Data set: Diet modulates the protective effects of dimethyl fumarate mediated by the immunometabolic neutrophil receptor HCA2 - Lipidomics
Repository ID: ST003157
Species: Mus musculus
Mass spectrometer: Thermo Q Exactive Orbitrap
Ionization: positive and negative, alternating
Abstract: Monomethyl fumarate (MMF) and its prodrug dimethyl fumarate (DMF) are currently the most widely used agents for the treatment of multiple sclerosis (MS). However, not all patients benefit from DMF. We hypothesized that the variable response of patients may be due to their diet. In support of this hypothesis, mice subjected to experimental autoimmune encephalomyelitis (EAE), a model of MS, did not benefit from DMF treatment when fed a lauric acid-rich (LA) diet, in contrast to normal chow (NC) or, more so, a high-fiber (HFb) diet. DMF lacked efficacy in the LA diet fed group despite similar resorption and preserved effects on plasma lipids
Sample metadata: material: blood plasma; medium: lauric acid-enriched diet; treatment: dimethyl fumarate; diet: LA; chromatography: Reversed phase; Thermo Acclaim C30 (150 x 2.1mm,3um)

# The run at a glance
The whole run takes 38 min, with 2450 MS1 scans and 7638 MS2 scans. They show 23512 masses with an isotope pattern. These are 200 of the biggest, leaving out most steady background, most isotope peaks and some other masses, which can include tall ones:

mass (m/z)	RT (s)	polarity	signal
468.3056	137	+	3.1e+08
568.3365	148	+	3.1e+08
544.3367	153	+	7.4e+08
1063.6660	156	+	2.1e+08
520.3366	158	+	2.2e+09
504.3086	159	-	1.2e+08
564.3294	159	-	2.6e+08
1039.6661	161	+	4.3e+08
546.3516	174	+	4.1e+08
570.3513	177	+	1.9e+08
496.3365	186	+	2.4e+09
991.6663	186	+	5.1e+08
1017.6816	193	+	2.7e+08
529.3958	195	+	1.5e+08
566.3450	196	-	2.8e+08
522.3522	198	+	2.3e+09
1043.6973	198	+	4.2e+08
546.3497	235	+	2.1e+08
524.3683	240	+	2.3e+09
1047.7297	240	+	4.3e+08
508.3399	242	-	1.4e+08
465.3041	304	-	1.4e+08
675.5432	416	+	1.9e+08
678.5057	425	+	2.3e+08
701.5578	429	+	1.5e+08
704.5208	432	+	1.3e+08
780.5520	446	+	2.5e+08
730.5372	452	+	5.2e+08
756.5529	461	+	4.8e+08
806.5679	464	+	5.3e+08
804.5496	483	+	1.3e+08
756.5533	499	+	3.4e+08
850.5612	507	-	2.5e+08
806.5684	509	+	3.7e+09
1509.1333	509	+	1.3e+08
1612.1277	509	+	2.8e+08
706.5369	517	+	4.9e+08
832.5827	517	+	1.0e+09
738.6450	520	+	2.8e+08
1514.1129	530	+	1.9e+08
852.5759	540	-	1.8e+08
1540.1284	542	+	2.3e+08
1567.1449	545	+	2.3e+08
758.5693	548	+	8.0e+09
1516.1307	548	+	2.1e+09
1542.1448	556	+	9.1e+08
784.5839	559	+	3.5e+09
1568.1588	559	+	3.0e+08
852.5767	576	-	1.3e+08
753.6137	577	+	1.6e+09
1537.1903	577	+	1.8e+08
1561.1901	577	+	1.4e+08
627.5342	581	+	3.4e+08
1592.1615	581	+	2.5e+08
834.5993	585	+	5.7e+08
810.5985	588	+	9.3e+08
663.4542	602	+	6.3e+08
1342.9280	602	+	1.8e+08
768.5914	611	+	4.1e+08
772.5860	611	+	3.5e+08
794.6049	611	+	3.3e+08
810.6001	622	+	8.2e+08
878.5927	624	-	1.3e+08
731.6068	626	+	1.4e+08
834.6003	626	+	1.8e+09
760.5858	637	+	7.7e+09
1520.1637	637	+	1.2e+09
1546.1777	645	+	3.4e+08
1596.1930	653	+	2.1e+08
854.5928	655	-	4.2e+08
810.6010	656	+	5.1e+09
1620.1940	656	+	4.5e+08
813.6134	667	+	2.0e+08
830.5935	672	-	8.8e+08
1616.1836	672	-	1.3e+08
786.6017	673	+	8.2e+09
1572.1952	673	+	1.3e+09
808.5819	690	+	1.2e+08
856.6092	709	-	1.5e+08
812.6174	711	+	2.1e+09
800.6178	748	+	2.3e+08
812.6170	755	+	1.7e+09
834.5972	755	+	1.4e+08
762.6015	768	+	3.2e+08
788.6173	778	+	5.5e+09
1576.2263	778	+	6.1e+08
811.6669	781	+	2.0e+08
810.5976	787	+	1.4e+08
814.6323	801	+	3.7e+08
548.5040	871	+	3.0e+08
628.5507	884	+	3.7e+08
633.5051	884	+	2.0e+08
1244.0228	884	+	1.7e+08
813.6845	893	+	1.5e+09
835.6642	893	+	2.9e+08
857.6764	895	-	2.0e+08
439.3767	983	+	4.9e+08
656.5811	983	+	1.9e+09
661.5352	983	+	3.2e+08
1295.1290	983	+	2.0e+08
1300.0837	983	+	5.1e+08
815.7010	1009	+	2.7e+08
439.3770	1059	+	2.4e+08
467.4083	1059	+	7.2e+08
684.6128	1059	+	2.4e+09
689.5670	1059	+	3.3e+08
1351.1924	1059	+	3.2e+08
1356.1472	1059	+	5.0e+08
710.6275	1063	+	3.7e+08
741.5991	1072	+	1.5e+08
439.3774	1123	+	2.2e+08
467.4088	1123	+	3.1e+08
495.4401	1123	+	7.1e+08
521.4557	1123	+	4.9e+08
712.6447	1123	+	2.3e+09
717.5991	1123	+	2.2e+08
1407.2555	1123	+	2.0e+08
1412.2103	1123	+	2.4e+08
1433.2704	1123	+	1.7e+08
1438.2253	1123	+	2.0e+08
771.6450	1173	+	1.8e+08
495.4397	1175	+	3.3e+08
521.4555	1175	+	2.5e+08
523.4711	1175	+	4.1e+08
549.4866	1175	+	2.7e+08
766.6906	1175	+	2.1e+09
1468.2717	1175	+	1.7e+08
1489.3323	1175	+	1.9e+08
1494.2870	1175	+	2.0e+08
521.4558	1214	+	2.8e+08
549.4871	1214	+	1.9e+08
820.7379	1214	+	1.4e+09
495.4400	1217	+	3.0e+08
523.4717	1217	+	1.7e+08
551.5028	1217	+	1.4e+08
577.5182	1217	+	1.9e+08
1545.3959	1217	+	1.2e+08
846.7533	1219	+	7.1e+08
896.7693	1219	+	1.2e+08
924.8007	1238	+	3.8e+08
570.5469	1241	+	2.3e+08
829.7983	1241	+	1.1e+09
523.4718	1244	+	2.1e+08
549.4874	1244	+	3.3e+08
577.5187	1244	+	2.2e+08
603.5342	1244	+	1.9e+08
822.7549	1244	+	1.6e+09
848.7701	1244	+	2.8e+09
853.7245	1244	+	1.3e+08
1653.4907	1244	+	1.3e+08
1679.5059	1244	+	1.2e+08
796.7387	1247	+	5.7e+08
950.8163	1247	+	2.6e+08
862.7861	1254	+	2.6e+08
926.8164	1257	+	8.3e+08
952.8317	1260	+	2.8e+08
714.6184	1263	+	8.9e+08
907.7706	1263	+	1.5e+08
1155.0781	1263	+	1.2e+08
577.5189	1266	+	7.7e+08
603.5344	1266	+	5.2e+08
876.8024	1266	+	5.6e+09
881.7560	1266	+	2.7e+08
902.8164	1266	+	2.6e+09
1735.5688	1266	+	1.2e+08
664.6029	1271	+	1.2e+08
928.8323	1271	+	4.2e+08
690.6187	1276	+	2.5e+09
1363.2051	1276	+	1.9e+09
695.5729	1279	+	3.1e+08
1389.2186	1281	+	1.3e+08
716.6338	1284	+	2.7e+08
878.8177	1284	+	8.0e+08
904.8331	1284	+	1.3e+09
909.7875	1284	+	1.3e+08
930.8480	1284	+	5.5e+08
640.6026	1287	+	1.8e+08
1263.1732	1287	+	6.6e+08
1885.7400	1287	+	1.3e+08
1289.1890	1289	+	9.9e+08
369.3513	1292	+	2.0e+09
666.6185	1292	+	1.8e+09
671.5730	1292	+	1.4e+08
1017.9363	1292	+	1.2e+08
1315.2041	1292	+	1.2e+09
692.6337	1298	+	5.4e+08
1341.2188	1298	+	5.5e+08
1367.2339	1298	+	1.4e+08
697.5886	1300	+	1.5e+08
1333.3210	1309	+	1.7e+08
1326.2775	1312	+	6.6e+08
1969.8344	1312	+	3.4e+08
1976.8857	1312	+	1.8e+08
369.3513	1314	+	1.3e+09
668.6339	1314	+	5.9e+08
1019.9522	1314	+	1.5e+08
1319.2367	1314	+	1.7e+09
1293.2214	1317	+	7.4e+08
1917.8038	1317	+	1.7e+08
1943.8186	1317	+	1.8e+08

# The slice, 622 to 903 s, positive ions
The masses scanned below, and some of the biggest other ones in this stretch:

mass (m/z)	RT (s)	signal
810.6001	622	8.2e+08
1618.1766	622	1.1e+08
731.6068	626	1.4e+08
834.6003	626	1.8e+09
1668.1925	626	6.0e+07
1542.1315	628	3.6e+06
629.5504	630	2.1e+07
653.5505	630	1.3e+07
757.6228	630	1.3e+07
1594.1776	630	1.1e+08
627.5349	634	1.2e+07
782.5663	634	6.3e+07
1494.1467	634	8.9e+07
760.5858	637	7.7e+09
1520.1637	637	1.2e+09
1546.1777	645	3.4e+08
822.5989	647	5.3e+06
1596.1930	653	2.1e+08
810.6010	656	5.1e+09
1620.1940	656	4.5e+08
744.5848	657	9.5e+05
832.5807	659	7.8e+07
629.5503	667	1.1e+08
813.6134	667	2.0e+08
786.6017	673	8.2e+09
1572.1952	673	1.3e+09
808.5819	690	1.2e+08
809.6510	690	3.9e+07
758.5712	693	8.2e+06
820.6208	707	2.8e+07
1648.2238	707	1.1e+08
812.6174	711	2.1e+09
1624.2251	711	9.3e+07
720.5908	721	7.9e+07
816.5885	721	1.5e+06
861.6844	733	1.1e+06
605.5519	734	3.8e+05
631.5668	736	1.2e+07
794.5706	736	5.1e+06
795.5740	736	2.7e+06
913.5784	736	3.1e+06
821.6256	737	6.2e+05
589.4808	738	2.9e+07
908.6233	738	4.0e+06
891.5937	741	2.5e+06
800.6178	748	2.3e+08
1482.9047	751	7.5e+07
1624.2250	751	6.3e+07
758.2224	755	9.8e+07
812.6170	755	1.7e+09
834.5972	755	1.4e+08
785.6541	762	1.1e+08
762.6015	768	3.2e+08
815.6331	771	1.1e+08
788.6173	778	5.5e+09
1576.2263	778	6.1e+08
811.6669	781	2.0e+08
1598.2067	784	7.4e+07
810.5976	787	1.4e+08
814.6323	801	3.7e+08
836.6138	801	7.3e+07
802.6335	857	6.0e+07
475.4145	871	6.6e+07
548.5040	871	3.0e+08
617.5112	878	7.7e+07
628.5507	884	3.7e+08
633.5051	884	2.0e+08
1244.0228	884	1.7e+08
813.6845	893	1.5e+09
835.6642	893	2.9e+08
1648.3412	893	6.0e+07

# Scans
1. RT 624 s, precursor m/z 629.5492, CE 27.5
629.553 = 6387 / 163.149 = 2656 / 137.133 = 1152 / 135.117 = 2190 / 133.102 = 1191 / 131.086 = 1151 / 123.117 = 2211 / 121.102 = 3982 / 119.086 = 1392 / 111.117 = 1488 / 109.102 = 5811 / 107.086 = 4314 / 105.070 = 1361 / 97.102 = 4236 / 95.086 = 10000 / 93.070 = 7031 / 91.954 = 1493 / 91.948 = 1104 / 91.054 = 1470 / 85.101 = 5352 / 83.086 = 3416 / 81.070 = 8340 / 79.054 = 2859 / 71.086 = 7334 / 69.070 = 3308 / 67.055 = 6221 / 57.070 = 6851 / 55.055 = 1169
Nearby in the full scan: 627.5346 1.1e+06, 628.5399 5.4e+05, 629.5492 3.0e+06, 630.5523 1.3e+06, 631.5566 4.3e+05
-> Tentative composition C41H73O4+. Estimated probability 0.74.
Peak formulas, by exact mass: 629.553 = C41H73O4+ (precursor); 163.149 = C12H19+; 137.133 = C10H17+; 135.117 = C10H15+; 133.102 = C10H13+; 131.086 = C10H11+; 123.117 = C9H15+; 121.102 = C9H13+; 119.086 = C9H11+; 111.117 = C8H15+; 109.102 = C8H13+; 107.086 = C8H11+; 105.070 = C8H9+; 97.102 = C7H13+; 95.086 = C7H11+; 93.070 = C7H9+; 91.054 = C7H7+; 85.101 = C6H13+; 83.086 = C6H11+; 81.070 = C6H9+; 79.054 = C6H7+; 71.086 = C5H11+; 69.070 = C5H9+; 67.055 = C5H7+; 57.070 = C4H9+; 55.055 = C4H7+

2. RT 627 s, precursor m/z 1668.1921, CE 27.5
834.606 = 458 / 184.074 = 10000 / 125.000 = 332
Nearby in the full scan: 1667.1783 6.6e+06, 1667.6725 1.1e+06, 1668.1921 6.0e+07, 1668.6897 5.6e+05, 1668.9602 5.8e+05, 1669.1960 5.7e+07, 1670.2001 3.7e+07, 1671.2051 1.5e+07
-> Lipid PC 40:6 (C48H84NO8P, [2M+H]+); chains and positions are not fixed. This ion alone may not settle the call. Estimated probability 0.91.
Peak formulas, by exact mass: 184.074 = C5H15NO4P+

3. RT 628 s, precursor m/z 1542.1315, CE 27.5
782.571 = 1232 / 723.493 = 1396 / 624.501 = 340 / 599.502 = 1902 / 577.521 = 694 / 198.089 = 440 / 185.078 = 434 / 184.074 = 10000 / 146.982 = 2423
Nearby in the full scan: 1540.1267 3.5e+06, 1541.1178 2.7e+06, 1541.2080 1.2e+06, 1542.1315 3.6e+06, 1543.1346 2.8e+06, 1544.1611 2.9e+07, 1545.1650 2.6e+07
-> Likely the lipid PC 34:1 (C42H82NO8P, [2M+Na]+). This ion alone may not settle the call. Estimated probability 0.86.
Peak formulas, by exact mass: 146.982 = C2H5NaO4P+

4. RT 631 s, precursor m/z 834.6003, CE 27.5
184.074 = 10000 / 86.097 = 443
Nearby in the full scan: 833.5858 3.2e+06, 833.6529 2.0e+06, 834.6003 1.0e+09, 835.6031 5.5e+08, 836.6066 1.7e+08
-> Comes out with scan 2, and together they fit one molecule, C48H84NO8P, as [2M+H]+ there and [M+H]+ here. PC 40:6, C48H84NO8P, [M+H]+; phosphatidylcholine by its class-specific fragments.
Peak formulas, by exact mass: 184.074 = C5H15NO4P+; 86.097 = C5H12N+

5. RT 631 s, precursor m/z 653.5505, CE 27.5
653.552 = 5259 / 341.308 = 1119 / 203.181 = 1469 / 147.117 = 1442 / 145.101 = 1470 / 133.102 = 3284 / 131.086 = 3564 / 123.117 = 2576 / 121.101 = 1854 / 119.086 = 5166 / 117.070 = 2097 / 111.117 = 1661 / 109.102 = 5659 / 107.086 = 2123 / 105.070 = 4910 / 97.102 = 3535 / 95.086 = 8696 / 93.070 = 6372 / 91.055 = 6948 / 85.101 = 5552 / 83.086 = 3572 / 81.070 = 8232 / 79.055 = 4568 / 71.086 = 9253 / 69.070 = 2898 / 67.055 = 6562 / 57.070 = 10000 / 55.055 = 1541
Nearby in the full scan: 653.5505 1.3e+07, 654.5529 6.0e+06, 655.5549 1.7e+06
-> C43H73O4+; most likely C43H74O5 as [M+H-H2O]+. No structure assigned. Estimated probability 0.88.
Peak formulas, by exact mass: 653.552 = C43H73O4+ (precursor); 341.308 = C21H41O3+; 203.181 = C15H23+; 147.117 = C11H15+; 145.101 = C11H13+; 133.102 = C10H13+; 131.086 = C10H11+; 123.117 = C9H15+; 121.101 = C9H13+; 119.086 = C9H11+; 117.070 = C9H9+; 111.117 = C8H15+; 109.102 = C8H13+; 107.086 = C8H11+; 105.070 = C8H9+; 97.102 = C7H13+; 95.086 = C7H11+; 93.070 = C7H9+; 91.055 = C7H7+; 85.101 = C6H13+; 83.086 = C6H11+; 81.070 = C6H9+; 79.055 = C6H7+; 71.086 = C5H11+; 69.070 = C5H9+; 67.055 = C5H7+; 57.070 = C4H9+; 55.055 = C4H7+

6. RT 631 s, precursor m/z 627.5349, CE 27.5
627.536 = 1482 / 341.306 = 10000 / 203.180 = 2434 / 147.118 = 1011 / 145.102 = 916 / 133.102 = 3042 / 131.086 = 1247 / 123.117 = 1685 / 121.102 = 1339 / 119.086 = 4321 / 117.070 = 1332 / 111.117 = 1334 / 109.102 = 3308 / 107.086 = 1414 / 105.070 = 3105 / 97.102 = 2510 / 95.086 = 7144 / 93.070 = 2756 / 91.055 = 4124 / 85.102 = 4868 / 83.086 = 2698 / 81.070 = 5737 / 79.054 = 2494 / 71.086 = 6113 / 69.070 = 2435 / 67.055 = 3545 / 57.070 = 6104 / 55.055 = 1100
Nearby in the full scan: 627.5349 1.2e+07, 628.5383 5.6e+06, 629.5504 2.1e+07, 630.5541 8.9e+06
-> Tentative composition C41H71O4+. Estimated probability 0.51.
Peak formulas, by exact mass: 627.536 = C41H71O4+ (precursor); 341.306 = C21H41O3+; 203.180 = C15H23+; 147.118 = C11H15+; 145.102 = C11H13+; 133.102 = C10H13+; 131.086 = C10H11+; 123.117 = C9H15+; 121.102 = C9H13+; 119.086 = C9H11+; 117.070 = C9H9+; 111.117 = C8H15+; 109.102 = C8H13+; 107.086 = C8H11+; 105.070 = C8H9+; 97.102 = C7H13+; 95.086 = C7H11+; 93.070 = C7H9+; 91.055 = C7H7+; 85.102 = C6H13+; 83.086 = C6H11+; 81.070 = C6H9+; 79.054 = C6H7+; 71.086 = C5H11+; 69.070 = C5H9+; 67.055 = C5H7+; 57.070 = C4H9+; 55.055 = C4H7+

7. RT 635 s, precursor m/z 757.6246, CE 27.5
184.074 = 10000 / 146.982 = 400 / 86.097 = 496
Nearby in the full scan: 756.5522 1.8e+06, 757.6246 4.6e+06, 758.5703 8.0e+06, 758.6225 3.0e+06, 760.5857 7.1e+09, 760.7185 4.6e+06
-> Lipid SM 38:2;O2 (C43H85N2O6P, [M+H]+); chains and positions are not fixed. Estimated probability 0.95.
Peak formulas, by exact mass: 184.074 = C5H15NO4P+; 86.097 = C5H12N+

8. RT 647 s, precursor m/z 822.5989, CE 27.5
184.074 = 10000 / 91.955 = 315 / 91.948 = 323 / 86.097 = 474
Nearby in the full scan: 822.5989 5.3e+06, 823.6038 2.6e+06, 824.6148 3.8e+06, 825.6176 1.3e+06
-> C47H85NO8P+; most likely C47H84NO8P as [M+H]+. No structure assigned. Estimated probability 0.91.
Peak formulas, by exact mass: 184.074 = C5H15NO4P+; 86.097 = C5H12N+

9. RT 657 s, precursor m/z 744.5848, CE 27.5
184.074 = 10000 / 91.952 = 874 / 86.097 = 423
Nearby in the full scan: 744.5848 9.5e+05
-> Tentative formulas, best first: C42H83NO7P+ 0.14. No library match.

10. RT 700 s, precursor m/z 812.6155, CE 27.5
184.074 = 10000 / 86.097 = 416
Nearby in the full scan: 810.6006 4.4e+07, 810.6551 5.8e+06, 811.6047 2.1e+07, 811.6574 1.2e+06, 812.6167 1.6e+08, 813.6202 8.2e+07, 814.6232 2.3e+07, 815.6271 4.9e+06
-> Lipid PC 38:3 (C46H86NO8P, [M+H]+); chains and positions are not fixed. Estimated probability 0.96.
Peak formulas, by exact mass: 184.074 = C5H15NO4P+; 86.097 = C5H12N+

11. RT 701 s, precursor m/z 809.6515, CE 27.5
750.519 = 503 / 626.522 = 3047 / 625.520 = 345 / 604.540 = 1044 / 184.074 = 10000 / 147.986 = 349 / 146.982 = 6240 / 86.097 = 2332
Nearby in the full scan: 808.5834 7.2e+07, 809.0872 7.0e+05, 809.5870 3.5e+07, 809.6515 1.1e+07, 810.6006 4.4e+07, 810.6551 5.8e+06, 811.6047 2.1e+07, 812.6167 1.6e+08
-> Lipid SM 42:4;O2 (C47H89N2O6P, [M+H]+); chains and positions are not fixed. This ion alone may not settle the call. Estimated probability 0.91.
Peak formulas, by exact mass: 184.074 = C5H15NO4P+; 86.097 = C5H12N+

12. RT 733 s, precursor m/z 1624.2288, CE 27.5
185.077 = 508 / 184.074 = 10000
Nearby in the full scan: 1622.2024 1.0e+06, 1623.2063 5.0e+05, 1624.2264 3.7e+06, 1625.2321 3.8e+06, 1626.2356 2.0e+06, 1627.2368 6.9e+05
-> This mass peaks at the same time as that of scan 10, and the two masses fit one molecule, C46H86NO8P, as [M+H]+ there and [2M+H]+ here. Likely the lipid PC 38:3 (C46H86NO8P, [2M+H]+). This ion alone may not settle the call. Estimated probability 0.77.
Peak formulas, by exact mass: 184.074 = C5H15NO4P+

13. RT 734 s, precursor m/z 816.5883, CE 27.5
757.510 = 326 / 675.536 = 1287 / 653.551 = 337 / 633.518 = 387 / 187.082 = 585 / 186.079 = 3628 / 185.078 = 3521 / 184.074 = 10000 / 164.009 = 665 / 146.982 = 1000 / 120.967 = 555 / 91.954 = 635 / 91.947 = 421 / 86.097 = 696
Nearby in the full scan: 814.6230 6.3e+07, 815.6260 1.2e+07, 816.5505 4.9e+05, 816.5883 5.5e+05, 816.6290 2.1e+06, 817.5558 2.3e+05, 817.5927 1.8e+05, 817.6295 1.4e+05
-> Tentative composition C46H84NNaO7P+. This ion alone may not settle the call. Estimated probability 0.75. The spectrum may be mixed.
Peak formulas, by exact mass: 164.009 = C2H8NNaO4P+; 146.982 = C2H5NaO4P+; 86.097 = C5H12N+

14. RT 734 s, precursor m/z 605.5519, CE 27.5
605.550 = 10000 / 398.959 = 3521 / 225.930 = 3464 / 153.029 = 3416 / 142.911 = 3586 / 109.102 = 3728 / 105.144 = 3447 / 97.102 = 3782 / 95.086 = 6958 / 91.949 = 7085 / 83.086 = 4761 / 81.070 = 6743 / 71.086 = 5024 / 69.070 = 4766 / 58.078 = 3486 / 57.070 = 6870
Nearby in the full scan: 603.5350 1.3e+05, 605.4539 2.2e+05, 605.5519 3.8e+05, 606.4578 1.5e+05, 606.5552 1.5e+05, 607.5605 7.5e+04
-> Ion formula C39H73O4+; adduct and structure open. Estimated probability 0.99.
Peak formulas, by exact mass: 605.550 = C39H73O4+ (precursor); 109.102 = C8H13+; 97.102 = C7H13+; 95.086 = C7H11+; 83.086 = C6H11+; 81.070 = C6H9+; 71.086 = C5H11+; 69.070 = C5H9+; 57.070 = C4H9+

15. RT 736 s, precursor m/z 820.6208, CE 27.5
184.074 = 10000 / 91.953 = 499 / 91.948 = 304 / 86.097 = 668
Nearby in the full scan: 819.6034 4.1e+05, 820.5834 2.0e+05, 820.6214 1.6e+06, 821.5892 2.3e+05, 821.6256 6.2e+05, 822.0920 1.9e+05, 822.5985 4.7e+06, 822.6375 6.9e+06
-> C48H87NO7P+; most likely C48H86NO7P as [M+H]+. No structure assigned. Estimated probability 0.90.
Peak formulas, by exact mass: 184.074 = C5H15NO4P+; 86.097 = C5H12N+

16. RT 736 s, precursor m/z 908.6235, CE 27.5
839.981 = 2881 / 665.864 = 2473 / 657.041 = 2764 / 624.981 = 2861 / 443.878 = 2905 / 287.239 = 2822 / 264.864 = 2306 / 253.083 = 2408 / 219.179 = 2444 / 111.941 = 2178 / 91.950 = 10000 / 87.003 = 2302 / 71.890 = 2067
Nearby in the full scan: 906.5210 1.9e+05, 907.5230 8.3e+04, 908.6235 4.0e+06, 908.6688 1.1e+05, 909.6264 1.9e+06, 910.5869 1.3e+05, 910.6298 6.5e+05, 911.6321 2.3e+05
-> Tentative composition C47H91NO13P+. This ion alone may not settle the call. Some main peaks are unassigned, so the spectrum may be mixed.

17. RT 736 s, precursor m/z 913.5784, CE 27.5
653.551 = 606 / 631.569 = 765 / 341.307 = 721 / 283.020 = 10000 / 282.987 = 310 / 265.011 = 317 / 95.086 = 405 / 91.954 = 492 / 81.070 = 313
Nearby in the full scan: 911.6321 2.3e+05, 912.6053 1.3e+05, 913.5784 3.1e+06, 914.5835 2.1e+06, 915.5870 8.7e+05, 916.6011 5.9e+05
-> A weak lead: PI 38:2, C47H87O13P, [M+Na]+. This ion alone may not settle the call. Estimated probability 0.66.
Peak formulas, by exact mass: 341.307 = C21H41O3+; 283.020 = C6H13NaO9P+; 95.086 = C7H11+

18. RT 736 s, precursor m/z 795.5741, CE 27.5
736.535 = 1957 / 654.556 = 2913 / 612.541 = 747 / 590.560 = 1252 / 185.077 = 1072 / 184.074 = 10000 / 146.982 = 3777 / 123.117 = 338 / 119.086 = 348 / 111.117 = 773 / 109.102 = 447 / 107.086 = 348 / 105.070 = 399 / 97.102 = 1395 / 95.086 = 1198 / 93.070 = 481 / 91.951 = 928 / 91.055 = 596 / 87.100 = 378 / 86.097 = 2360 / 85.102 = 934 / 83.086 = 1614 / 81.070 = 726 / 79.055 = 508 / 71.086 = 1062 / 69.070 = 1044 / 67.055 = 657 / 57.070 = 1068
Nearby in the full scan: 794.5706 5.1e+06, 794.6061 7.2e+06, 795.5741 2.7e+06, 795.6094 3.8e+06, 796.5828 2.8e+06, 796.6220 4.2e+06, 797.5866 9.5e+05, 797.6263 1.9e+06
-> By mass alone: 111.117 C8H15+, 97.102 C7H13+, 95.086 C7H11+, 91.055 C7H7+, 86.097 C5H12N+, 85.102 C6H13+, 83.086 C6H11+, 81.070 C6H9+, 79.055 C6H7+, 71.086 C5H11+, 69.070 C5H9+, 67.055 C5H7+, 57.070 C4H9+. Formula: undetermined. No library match. The spectrum may be mixed.

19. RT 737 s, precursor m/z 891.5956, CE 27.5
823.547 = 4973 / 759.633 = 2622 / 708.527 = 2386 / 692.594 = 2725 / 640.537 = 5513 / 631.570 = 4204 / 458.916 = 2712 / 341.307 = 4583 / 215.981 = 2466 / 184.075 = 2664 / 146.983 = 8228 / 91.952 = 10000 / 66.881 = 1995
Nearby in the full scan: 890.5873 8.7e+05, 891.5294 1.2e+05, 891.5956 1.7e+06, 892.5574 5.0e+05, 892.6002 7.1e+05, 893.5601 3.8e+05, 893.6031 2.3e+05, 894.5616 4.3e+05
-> Tentative composition C47H88O13P+.

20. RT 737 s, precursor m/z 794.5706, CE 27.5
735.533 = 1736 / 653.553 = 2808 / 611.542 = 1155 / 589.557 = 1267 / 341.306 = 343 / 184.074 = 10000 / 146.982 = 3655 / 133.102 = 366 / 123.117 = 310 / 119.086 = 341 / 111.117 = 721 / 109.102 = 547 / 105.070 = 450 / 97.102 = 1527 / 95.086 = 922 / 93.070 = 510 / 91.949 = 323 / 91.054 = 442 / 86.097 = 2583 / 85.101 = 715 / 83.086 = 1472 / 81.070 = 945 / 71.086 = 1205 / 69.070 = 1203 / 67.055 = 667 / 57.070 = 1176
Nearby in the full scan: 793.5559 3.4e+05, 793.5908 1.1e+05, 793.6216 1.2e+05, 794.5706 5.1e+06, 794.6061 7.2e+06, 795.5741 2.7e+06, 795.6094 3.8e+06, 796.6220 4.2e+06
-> By mass alone: 111.117 C8H15+, 109.102 C8H13+, 97.102 C7H13+, 95.086 C7H11+, 93.070 C7H9+, 86.097 C5H12N+, 85.101 C6H13+, 83.086 C6H11+, 81.070 C6H9+, 71.086 C5H11+, 69.070 C5H9+, 67.055 C5H7+, 57.070 C4H9+. Formula: undetermined. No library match. The spectrum may be mixed.

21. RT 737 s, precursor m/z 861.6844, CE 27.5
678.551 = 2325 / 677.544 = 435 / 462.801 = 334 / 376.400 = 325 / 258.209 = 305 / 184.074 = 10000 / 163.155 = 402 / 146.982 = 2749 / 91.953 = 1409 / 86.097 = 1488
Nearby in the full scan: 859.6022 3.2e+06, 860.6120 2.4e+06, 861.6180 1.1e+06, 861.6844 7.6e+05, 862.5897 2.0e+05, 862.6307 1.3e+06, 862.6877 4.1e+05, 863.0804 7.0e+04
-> Likely the lipid SM 46:6;O2 (C51H93N2O6P, [M+H]+). Estimated probability 0.79. The spectrum may be mixed.
Peak formulas, by exact mass: 184.074 = C5H15NO4P+; 86.097 = C5H12N+

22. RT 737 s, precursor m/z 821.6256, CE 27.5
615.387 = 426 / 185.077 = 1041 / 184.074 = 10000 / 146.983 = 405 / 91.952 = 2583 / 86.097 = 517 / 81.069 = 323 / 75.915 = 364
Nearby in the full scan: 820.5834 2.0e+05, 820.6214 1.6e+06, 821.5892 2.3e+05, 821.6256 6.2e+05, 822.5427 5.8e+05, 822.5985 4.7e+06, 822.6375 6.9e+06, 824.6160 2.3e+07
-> Likely the lipid PC O-40:6 (C48H86NO7P, [M+H]+). The selected precursor is its M+1 isotope peak. Estimated probability 0.84.

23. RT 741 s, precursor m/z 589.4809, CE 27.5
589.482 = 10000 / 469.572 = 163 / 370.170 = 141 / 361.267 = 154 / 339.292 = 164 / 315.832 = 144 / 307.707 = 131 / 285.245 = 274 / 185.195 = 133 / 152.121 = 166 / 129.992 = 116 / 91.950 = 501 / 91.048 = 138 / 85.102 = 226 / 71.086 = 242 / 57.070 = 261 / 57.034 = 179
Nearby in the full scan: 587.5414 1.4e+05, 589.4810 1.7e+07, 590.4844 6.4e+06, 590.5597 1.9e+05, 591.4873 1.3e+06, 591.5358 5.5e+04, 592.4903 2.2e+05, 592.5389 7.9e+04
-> Tentative composition C35H66NaO5+. This spectrum alone may not be enough to confirm it.

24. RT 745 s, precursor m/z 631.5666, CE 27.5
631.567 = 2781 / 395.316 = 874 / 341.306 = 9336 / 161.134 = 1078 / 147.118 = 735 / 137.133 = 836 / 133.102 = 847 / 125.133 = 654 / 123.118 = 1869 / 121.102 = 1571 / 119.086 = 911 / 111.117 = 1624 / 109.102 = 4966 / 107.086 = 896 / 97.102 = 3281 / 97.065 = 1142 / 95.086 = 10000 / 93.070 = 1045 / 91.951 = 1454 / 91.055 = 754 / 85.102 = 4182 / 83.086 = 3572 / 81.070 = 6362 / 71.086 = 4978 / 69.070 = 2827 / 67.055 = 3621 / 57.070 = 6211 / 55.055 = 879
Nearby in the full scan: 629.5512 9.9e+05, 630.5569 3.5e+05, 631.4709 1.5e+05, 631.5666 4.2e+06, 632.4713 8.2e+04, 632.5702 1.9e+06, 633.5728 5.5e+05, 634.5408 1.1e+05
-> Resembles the [M+H-H2O]+ spectrum of DG 34:1 (m/z 577.5190); the precursor differs by +C4H6. That gives C41H75O4+. The link is tentative.
Peak formulas, by exact mass: 631.567 = C41H75O4+ (precursor); 161.134 = C12H17+; 147.118 = C11H15+; 137.133 = C10H17+; 133.102 = C10H13+; 125.133 = C9H17+; 123.118 = C9H15+; 121.102 = C9H13+; 111.117 = C8H15+; 109.102 = C8H13+; 107.086 = C8H11+; 97.102 = C7H13+; 95.086 = C7H11+; 93.070 = C7H9+; 85.102 = C6H13+; 83.086 = C6H11+; 81.070 = C6H9+; 71.086 = C5H11+; 69.070 = C5H9+; 67.055 = C5H7+; 57.070 = C4H9+; 55.055 = C4H7+

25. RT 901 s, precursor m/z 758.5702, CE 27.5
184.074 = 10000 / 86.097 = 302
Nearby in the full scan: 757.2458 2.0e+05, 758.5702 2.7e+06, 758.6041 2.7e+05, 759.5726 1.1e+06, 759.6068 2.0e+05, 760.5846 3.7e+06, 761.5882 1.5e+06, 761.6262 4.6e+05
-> phosphatidylcholine; PC 34:2; C42H80NO8P; [M+H]+.
Peak formulas, by exact mass: 184.074 = C5H15NO4P+

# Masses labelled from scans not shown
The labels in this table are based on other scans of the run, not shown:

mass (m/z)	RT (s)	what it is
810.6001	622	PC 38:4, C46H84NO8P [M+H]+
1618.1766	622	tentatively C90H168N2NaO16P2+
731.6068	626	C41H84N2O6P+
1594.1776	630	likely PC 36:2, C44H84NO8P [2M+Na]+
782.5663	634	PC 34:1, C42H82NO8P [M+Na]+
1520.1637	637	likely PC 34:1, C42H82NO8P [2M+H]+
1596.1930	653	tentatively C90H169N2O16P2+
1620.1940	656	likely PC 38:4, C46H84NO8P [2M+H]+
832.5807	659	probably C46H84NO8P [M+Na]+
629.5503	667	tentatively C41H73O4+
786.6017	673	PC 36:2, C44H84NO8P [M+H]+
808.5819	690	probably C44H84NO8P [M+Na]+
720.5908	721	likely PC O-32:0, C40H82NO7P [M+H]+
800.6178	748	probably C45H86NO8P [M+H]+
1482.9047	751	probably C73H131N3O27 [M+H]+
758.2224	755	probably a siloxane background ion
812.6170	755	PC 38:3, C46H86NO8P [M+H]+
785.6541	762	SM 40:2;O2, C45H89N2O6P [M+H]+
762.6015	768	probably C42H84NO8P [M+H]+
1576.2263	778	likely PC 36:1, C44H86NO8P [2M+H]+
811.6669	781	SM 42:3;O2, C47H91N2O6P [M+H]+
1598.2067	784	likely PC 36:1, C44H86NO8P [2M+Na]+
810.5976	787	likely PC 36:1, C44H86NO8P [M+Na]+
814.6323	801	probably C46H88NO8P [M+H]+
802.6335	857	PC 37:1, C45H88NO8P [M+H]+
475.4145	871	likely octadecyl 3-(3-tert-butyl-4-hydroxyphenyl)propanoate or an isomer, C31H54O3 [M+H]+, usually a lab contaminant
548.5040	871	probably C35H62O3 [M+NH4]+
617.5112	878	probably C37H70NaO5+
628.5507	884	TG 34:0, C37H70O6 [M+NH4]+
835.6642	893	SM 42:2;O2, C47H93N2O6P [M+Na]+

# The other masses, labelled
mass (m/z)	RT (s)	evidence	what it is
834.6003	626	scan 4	PC 40:6, C48H84NO8P [M+H]+
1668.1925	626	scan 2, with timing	probably [2M+H]+ of the molecule that gives 834.6003 (PC 40:6)
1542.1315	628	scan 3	likely PC 34:1, C42H82NO8P [2M+Na]+
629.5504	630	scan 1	tentatively C41H73O4+
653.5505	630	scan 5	probably C43H74O5 [M+H-H2O]+
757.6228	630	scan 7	SM 38:2;O2, C43H85N2O6P [M+H]+
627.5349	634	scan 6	tentatively C41H71O4+
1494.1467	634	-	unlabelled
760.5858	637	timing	probably [M+H]+ of the molecule that gives 782.5663 (PC 34:1)
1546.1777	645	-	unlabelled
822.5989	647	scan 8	probably C47H84NO8P [M+H]+
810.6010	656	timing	probably [M+H]+ of the molecule that gives 1620.1940 (likely PC 38:4)
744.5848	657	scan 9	unlabelled
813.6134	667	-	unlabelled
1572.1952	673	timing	probably [2M+H]+ of the molecule that gives 786.6017 (PC 36:2)
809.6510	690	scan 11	likely SM 42:4;O2, C47H89N2O6P [M+H]+
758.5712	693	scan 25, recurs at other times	PC 34:2, C42H80NO8P [M+H]+ (perhaps background, or a peak's tail)
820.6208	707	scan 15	probably C48H86NO7P [M+H]+
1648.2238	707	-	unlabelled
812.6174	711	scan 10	PC 38:3, C46H86NO8P [M+H]+
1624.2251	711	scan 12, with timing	probably [2M+H]+ of the molecule that gives 812.6174 (PC 38:3)
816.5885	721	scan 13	tentatively C46H84NNaO7P+ (the spectrum may be mixed)
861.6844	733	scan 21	likely SM 46:6;O2, C51H93N2O6P [M+H]+ (the spectrum may be mixed)
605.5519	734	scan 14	C39H73O4+
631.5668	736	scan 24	C41H75O4+
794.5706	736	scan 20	unlabelled
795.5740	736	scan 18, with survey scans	probably an isotope peak of 794.5706
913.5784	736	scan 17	tentatively PI 38:2, C47H87O13P [M+Na]+
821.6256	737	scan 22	perhaps an isotope peak of C48H87NO7P+
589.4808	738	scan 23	tentatively C35H66NaO5+
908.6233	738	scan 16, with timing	probably [M+NH4]+ of the molecule that gives 913.5784 (tentatively PI 38:2)
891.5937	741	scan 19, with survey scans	probably an isotope peak of 890.5873, and not the ion that its scan alone suggests
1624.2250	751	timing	probably [2M+H]+ of the molecule that gives 812.6170 (PC 38:3)
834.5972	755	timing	probably [M+Na]+ of the molecule that gives 812.6170 (PC 38:3)
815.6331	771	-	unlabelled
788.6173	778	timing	probably [M+H]+ of the molecule that gives 1576.2263 (likely PC 36:1)
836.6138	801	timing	probably [M+Na]+ of the molecule that gives 814.6323 (C46H88NO8P)
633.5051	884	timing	probably [M+Na]+ of the molecule that gives 628.5507 (TG 34:0)
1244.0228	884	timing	probably [2M+Na]+ of the molecule that gives 628.5507 (TG 34:0)
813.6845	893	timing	probably [M+H]+ of the molecule that gives 835.6642 (SM 42:2;O2)
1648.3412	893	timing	probably [2M+Na]+ of the molecule that gives 835.6642 (SM 42:2;O2)

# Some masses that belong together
- At 626 s, 2 masses probably come from one molecule, PC 40:6 (C48H84NO8P): 834.6003 [M+H]+ and 1668.1925 [2M+H]+.
- At 634 s, 2 masses probably come from one molecule, PC 34:1 (C42H82NO8P): 782.5663 [M+Na]+ and 760.5858 [M+H]+.
- At 656 s, 2 masses probably come from one molecule, likely PC 38:4 (C46H84NO8P): 1620.1940 [2M+H]+ and 810.6010 [M+H]+.
- At 673 s, 2 masses probably come from one molecule, PC 36:2 (C44H84NO8P): 786.6017 [M+H]+ and 1572.1952 [2M+H]+.
- At 711 s, 2 masses probably come from one molecule, PC 38:3 (C46H86NO8P): 812.6174 [M+H]+ and 1624.2251 [2M+H]+.
- At 736 s, 2 masses probably come from one molecule, tentatively PI 38:2 (C47H87O13P): 913.5784 [M+Na]+ and 908.6233 [M+NH4]+.
- At 755 s, 3 masses probably come from one molecule, PC 38:3 (C46H86NO8P): 812.6170 [M+H]+, 834.5972 [M+Na]+ and 1624.2250 [2M+H]+.
- At 778 s, 2 masses probably come from one molecule, likely PC 36:1 (C44H86NO8P): 1576.2263 [2M+H]+ and 788.6173 [M+H]+.
- At 801 s, 2 masses probably come from one molecule, C46H88NO8P: 814.6323 [M+H]+ and 836.6138 [M+Na]+.
- At 884 s, 3 masses probably come from one molecule, TG 34:0 (C37H70O6): 628.5507 [M+NH4]+, 633.5051 [M+Na]+ and 1244.0228 [2M+Na]+.
- At 893 s, 3 masses probably come from one molecule, SM 42:2;O2 (C47H93N2O6P): 835.6642 [M+Na]+, 813.6845 [M+H]+ and 1648.3412 [2M+Na]+.